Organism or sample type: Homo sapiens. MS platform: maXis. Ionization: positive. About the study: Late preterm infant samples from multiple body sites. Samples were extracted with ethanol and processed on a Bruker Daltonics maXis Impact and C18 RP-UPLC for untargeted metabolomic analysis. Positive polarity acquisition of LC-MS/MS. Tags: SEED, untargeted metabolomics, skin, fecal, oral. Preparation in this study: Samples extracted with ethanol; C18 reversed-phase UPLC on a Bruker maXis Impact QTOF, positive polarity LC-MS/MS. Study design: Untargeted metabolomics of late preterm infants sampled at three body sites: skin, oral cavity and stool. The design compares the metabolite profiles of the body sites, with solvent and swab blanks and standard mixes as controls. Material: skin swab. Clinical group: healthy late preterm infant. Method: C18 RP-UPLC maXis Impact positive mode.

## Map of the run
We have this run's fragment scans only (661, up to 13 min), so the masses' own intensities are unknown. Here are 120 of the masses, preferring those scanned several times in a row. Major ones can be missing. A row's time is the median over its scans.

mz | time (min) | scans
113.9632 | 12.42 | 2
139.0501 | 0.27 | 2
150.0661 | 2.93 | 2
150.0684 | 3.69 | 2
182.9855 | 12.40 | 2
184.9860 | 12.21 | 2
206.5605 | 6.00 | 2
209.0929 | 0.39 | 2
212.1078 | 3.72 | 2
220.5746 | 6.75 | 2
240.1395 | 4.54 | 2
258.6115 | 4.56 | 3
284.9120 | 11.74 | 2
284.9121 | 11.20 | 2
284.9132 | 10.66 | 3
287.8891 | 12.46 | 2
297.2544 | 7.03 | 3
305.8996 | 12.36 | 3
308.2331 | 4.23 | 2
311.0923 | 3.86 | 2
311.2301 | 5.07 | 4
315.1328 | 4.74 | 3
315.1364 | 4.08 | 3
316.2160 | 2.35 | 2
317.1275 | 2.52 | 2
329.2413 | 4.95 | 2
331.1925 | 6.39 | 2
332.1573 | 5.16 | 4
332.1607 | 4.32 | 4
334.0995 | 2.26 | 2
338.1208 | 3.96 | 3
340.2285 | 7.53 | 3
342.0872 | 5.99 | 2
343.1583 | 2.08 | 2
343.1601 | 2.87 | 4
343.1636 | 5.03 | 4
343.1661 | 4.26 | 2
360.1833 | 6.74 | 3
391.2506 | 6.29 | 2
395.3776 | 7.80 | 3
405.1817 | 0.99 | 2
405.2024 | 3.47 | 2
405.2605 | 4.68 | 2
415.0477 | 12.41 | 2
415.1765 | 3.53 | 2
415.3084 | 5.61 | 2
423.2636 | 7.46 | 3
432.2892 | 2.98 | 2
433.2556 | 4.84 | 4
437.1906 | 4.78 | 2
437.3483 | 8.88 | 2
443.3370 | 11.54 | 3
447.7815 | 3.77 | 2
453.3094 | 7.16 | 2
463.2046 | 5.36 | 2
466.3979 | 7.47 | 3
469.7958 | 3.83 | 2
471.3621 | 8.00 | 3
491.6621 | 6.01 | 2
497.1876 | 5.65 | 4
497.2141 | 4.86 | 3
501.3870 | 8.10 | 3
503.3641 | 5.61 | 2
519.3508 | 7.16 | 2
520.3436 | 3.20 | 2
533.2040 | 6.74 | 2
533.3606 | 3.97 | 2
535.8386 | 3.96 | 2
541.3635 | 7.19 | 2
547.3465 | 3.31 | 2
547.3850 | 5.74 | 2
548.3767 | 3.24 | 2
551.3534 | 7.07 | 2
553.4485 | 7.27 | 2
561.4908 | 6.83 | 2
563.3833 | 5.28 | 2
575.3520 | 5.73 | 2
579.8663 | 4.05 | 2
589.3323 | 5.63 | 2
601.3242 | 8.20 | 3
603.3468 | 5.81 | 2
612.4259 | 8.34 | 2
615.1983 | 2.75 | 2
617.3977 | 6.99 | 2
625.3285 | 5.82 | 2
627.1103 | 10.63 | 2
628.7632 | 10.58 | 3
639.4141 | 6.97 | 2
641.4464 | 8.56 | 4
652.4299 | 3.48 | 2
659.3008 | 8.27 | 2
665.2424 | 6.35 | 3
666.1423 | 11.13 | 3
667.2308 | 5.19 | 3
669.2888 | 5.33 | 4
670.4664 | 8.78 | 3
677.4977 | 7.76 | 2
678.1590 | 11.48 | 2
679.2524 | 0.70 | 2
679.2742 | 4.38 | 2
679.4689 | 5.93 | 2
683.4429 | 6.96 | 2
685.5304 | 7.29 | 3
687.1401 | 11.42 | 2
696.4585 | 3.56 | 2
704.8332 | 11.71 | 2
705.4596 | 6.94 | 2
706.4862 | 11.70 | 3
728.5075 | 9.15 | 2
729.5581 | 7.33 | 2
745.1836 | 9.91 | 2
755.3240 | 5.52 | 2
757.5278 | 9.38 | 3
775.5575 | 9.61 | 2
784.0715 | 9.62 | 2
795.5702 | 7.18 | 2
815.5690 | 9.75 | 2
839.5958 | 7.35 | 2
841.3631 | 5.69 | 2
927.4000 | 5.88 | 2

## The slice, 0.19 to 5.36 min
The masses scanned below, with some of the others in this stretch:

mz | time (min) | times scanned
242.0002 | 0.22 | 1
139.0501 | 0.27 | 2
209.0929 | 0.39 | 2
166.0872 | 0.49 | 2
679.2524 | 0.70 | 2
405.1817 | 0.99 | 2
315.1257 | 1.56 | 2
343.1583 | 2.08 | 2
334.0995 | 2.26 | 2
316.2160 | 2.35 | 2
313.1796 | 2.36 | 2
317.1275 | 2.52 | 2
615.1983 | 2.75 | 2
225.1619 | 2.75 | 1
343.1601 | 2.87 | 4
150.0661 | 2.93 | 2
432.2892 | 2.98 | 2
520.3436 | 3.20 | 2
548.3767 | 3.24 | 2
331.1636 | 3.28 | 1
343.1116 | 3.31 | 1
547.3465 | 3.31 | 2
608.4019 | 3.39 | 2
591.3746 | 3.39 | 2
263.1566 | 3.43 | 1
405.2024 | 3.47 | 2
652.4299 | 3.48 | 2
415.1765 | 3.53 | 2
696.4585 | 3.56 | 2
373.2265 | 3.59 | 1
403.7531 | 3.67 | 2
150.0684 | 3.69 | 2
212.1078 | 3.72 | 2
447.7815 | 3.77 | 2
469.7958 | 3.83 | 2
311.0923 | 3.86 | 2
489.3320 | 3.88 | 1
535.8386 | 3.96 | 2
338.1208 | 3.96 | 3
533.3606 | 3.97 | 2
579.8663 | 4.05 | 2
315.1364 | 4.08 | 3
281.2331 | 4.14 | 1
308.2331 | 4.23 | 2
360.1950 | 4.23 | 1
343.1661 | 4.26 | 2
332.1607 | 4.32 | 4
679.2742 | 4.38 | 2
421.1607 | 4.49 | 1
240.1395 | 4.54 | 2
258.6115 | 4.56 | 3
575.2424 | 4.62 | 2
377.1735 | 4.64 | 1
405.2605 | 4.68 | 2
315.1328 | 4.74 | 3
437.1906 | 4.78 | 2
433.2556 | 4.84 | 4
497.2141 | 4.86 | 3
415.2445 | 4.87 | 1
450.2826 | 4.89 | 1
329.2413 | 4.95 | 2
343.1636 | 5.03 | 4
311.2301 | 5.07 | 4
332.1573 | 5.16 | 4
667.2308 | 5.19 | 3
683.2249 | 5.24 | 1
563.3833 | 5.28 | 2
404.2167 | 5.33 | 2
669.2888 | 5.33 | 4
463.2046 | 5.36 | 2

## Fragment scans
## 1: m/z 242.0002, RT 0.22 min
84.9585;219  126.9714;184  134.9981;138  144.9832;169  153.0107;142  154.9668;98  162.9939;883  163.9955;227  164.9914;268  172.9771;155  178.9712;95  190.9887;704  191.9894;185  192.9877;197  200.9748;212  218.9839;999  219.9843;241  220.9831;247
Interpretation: Likely inorganic or metal-containing ion.

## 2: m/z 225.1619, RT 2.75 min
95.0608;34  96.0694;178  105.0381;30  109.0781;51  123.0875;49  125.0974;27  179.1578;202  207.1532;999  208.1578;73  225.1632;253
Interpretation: Composition C12H21N2O2+; not identified further. A better scan would help confirm this.

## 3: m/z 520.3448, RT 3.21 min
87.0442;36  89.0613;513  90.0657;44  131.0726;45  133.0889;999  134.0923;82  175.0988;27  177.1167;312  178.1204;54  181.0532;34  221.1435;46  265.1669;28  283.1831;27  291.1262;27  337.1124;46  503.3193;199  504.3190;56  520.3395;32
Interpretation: Losses from the precursor: NH3 to 503.3193. By mass alone: 89.0613 C4H9O2+. Commonly read as 89.0613 (polyethylene glycol unit), though other structures fit. Formula: undetermined. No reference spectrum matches.

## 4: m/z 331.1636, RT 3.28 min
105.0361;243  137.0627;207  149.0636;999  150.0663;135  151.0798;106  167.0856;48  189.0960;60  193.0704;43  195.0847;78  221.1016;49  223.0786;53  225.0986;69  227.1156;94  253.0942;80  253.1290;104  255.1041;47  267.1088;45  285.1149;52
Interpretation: Best ion formula, uncertain: C18H23N2O4+. The call may need more than this one scan. Much of the strong signal is not assigned to this ion.

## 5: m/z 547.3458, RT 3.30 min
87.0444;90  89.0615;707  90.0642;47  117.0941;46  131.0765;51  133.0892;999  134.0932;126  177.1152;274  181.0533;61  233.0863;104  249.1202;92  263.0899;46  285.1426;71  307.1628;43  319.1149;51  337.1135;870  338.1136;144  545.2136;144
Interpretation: By mass alone: 89.0615 C4H9O2+, 87.0444 C4H7O2+. Commonly read as 89.0615 (polyethylene glycol unit), though other structures fit. Formula: undetermined. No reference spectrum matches.

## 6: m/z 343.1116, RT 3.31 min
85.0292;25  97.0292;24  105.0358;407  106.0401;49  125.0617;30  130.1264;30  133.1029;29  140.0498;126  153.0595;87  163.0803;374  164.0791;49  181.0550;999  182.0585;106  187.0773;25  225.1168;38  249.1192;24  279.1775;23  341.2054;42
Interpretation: Tentative formulas, best first: C18H19N2O3S+ 0.32. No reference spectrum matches.

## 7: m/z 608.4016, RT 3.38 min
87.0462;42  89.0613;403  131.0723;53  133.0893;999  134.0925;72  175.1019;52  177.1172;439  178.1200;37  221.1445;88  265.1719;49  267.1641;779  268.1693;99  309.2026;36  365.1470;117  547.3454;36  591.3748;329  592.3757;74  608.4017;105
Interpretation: Losses from the precursor: NH3 to 591.3748. By mass alone: 89.0613 C4H9O2+. Commonly read as 89.0613 (polyethylene glycol unit), though other structures fit. Formula: undetermined. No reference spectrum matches.

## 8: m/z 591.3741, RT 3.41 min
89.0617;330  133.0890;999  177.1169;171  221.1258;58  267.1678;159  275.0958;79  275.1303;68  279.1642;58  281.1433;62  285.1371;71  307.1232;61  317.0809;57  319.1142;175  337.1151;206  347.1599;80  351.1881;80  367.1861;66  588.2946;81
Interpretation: By mass alone: 89.0617 C4H9O2+. Commonly read as 89.0617 (polyethylene glycol unit), though other structures fit. Formula: undetermined. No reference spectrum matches.

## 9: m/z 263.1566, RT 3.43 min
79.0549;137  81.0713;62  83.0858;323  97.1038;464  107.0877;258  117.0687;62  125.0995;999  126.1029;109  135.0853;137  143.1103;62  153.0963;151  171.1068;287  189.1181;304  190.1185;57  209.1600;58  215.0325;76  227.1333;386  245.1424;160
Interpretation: By mass alone: 83.0858 C6H11+, 81.0713 C6H9+, 79.0549 C6H7+. Formula: undetermined. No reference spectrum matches.

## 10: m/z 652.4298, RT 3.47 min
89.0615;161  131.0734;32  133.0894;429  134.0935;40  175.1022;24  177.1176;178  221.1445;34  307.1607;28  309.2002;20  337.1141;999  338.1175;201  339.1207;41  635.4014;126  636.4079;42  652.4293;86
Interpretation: Losses from the precursor: NH3 to 635.4014. By mass alone: 89.0615 C4H9O2+. Commonly read as 89.0615 (polyethylene glycol unit), though other structures fit. Formula: undetermined. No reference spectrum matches.

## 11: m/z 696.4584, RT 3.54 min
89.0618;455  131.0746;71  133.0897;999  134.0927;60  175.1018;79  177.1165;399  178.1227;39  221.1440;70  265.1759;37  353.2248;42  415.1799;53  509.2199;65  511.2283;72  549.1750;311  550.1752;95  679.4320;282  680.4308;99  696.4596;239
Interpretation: Losses from the precursor: NH3 to 679.4320. By mass alone: 89.0618 C4H9O2+. Commonly read as 89.0618 (polyethylene glycol unit), though other structures fit. Formula: undetermined. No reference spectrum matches.

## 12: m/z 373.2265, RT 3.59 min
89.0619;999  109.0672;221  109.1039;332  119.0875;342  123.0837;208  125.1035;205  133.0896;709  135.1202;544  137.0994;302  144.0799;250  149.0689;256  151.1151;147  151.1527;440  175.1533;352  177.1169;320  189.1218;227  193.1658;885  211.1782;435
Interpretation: Best ion formula, uncertain: C19H33O7+. A better scan would help confirm this. Much of the strong signal is not assigned to this ion.

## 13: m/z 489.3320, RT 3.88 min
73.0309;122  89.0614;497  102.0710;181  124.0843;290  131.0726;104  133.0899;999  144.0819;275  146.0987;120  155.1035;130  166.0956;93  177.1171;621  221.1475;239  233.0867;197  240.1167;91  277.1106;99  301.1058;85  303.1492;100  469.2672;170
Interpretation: By mass alone: 89.0614 C4H9O2+. Commonly read as 89.0614 (polyethylene glycol unit), though other structures fit. Formula: undetermined. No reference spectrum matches.

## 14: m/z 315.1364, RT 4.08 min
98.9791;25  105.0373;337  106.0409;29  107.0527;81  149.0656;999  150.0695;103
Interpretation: Best ion formula, uncertain: C16H24ClO4+. This ion alone may not settle the call. Much of the strong signal is not assigned to this ion.

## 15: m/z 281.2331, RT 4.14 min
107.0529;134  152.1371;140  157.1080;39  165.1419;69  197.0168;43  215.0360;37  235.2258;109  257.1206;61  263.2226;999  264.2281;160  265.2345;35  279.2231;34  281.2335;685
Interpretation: Losses from the precursor: H2O to 263.2226, CH2O2 to 235.2258. Tentative formulas, best first: C15H29N4O+ 0.22. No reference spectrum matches.

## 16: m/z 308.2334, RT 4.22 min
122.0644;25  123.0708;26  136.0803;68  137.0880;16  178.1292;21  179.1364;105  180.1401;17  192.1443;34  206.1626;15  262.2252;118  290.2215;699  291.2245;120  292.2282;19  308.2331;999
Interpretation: Losses from the precursor: H2O to 290.2215. Tentative formulas, best first: C17H30N3O2+ 0.54. If right, neutral C17H29N3O2, [M+H]+. Under C17H30N3O2+: fragments: 290.2215 C17H28N3O+, 262.2252 C16H28N3+. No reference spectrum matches.

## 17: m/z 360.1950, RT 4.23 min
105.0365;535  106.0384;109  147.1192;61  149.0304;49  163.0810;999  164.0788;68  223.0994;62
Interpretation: Tentative formulas, best first: C16H30N3O4S+ 0.10. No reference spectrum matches.

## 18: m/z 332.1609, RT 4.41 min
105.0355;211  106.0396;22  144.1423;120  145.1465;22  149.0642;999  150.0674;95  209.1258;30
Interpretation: Composition C16H27ClNO4+; not identified further. A better scan would help confirm this. Much of the strong signal is not assigned to this ion.

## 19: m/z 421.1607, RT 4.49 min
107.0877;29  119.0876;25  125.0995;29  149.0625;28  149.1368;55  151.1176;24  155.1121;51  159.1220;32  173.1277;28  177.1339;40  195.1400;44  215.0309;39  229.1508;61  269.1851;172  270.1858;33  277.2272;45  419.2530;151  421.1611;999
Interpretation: Best ion formula, uncertain: C23H26NaO6+. This ion alone may not settle the call.

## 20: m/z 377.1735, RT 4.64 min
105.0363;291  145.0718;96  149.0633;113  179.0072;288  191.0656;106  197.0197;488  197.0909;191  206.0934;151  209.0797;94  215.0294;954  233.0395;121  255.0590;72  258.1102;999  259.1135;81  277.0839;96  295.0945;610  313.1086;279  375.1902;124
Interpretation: Tentative formulas, best first: C16H29N2O6S+ 0.08. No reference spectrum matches.

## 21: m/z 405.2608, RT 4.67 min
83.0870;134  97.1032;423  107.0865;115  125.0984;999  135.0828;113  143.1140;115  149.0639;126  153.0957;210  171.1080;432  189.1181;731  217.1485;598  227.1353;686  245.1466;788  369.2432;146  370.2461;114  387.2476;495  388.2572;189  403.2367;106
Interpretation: Best ion formula, uncertain: C24H37O5+. A better scan would help confirm this. Much of the strong signal is not assigned to this ion.

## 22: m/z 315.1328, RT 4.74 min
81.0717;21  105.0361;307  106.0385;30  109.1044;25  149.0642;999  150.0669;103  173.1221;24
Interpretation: Best ion formula, uncertain: C17H19N2O4+. A better scan would help confirm this. Much of the strong signal is not assigned to this ion.

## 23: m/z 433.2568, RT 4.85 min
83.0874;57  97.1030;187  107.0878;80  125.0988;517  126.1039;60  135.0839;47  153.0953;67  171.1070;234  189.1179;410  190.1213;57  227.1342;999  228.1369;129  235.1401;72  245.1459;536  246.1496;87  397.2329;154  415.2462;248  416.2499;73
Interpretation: Losses from the precursor: H2O to 415.2462, 2 H2O to 397.2329. By mass alone: 97.1030 C7H13+, 83.0874 C6H11+. Formula: undetermined. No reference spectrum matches.

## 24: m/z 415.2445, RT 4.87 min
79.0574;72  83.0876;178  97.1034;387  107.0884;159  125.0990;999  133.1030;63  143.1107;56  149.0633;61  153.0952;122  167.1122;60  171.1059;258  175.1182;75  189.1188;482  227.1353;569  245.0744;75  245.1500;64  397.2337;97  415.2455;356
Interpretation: Best ion formula, uncertain: C23H36NaO5+. This ion alone may not settle the call. Much of the strong signal is not assigned to this ion.

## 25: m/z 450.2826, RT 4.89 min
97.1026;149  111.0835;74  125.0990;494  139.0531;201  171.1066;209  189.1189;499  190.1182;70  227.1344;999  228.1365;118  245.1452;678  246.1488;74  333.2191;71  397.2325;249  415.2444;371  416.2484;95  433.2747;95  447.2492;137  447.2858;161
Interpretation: Losses from the precursor: H2O + NH3 to 415.2444. By mass alone: 97.1026 C7H13+. Formula: undetermined. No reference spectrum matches.

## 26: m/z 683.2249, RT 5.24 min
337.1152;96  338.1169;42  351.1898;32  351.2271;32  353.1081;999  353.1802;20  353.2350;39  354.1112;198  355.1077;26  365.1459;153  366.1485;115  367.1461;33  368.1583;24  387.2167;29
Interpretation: Tentative formulas, best first: C25H39N4O18+ 0.09. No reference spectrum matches.

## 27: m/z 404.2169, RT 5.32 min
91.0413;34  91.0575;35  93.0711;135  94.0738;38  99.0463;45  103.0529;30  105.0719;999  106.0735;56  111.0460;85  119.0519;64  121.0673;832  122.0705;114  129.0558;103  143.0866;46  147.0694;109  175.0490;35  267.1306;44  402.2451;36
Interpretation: By mass alone: 111.0460 C6H7O2+, 93.0711 C7H9+. Formula: undetermined. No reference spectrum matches.

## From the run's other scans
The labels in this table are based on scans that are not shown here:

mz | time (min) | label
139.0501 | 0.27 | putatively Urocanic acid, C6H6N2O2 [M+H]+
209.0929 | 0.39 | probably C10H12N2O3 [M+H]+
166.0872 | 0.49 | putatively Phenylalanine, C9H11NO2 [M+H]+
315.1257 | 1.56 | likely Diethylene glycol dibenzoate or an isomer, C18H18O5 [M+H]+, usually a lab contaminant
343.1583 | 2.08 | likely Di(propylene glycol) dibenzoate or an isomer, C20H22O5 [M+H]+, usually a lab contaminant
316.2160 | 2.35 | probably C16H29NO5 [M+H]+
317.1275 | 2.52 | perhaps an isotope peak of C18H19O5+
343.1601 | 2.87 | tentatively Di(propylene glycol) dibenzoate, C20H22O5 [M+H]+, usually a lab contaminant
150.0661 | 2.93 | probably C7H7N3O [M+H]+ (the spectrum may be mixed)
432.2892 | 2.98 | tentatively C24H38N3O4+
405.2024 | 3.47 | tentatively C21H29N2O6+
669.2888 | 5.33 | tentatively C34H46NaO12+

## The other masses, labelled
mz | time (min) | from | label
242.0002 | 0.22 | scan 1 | probably an inorganic or metal-containing ion
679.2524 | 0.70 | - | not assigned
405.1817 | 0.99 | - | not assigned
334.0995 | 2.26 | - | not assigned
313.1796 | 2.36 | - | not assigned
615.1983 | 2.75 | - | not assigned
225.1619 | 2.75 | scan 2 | probably C12H21N2O2+
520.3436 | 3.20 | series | probably an ethoxylated polymer, in a series with steps of C2H4O
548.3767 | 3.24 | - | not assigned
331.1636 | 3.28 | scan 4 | tentatively C18H23N2O4+ (the spectrum may be mixed)
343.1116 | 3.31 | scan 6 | not assigned
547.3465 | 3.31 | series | probably an ethoxylated polymer, in a series with steps of C2H4O
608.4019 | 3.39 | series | probably an ethoxylated polymer, in a series with steps of C2H4O
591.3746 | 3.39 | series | probably an ethoxylated polymer, in a series with steps of C2H4O
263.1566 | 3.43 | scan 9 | not assigned
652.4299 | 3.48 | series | probably an ethoxylated polymer, in a series with steps of C2H4O
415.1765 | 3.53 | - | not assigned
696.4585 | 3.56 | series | probably an ethoxylated polymer, in a series with steps of C2H4O
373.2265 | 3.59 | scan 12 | tentatively C19H33O7+ (the spectrum may be mixed)
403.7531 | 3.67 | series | probably an ethoxylated polymer, in a series with steps of C2H4O
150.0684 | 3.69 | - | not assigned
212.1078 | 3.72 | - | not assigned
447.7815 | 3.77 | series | probably an ethoxylated polymer, in a series with steps of C2H4O
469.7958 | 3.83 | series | probably an ethoxylated polymer, in a series with steps of C2H4O
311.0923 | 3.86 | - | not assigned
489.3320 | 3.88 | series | probably an ethoxylated polymer, in a series with steps of C2H4O
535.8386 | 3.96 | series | probably an ethoxylated polymer, in a series with steps of C2H4O
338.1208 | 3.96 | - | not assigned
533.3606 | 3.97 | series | probably an ethoxylated polymer, in a series with steps of C2H4O
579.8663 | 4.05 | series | probably an ethoxylated polymer, in a series with steps of C2H4O
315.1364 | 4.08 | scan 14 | tentatively C16H24ClO4+ (the spectrum may be mixed)
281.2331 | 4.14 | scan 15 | not assigned
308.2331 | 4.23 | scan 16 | not assigned
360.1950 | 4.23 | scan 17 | not assigned
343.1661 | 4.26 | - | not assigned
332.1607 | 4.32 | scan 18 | probably C16H27ClNO4+ (the spectrum may be mixed)
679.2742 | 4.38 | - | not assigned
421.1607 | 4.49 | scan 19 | tentatively C23H26NaO6+
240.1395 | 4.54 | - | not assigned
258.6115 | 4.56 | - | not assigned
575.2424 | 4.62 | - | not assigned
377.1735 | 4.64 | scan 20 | not assigned
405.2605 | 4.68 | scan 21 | tentatively C24H37O5+ (the spectrum may be mixed)
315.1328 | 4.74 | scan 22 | tentatively C17H19N2O4+ (the spectrum may be mixed)
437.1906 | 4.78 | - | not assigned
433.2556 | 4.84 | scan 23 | not assigned
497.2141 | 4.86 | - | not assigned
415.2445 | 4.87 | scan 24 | tentatively C23H36NaO5+ (the spectrum may be mixed)
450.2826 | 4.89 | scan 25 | not assigned
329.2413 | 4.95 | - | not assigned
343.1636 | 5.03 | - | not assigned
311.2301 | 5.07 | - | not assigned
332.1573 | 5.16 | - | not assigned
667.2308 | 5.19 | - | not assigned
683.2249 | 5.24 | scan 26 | not assigned
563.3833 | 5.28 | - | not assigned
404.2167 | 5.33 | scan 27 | not assigned
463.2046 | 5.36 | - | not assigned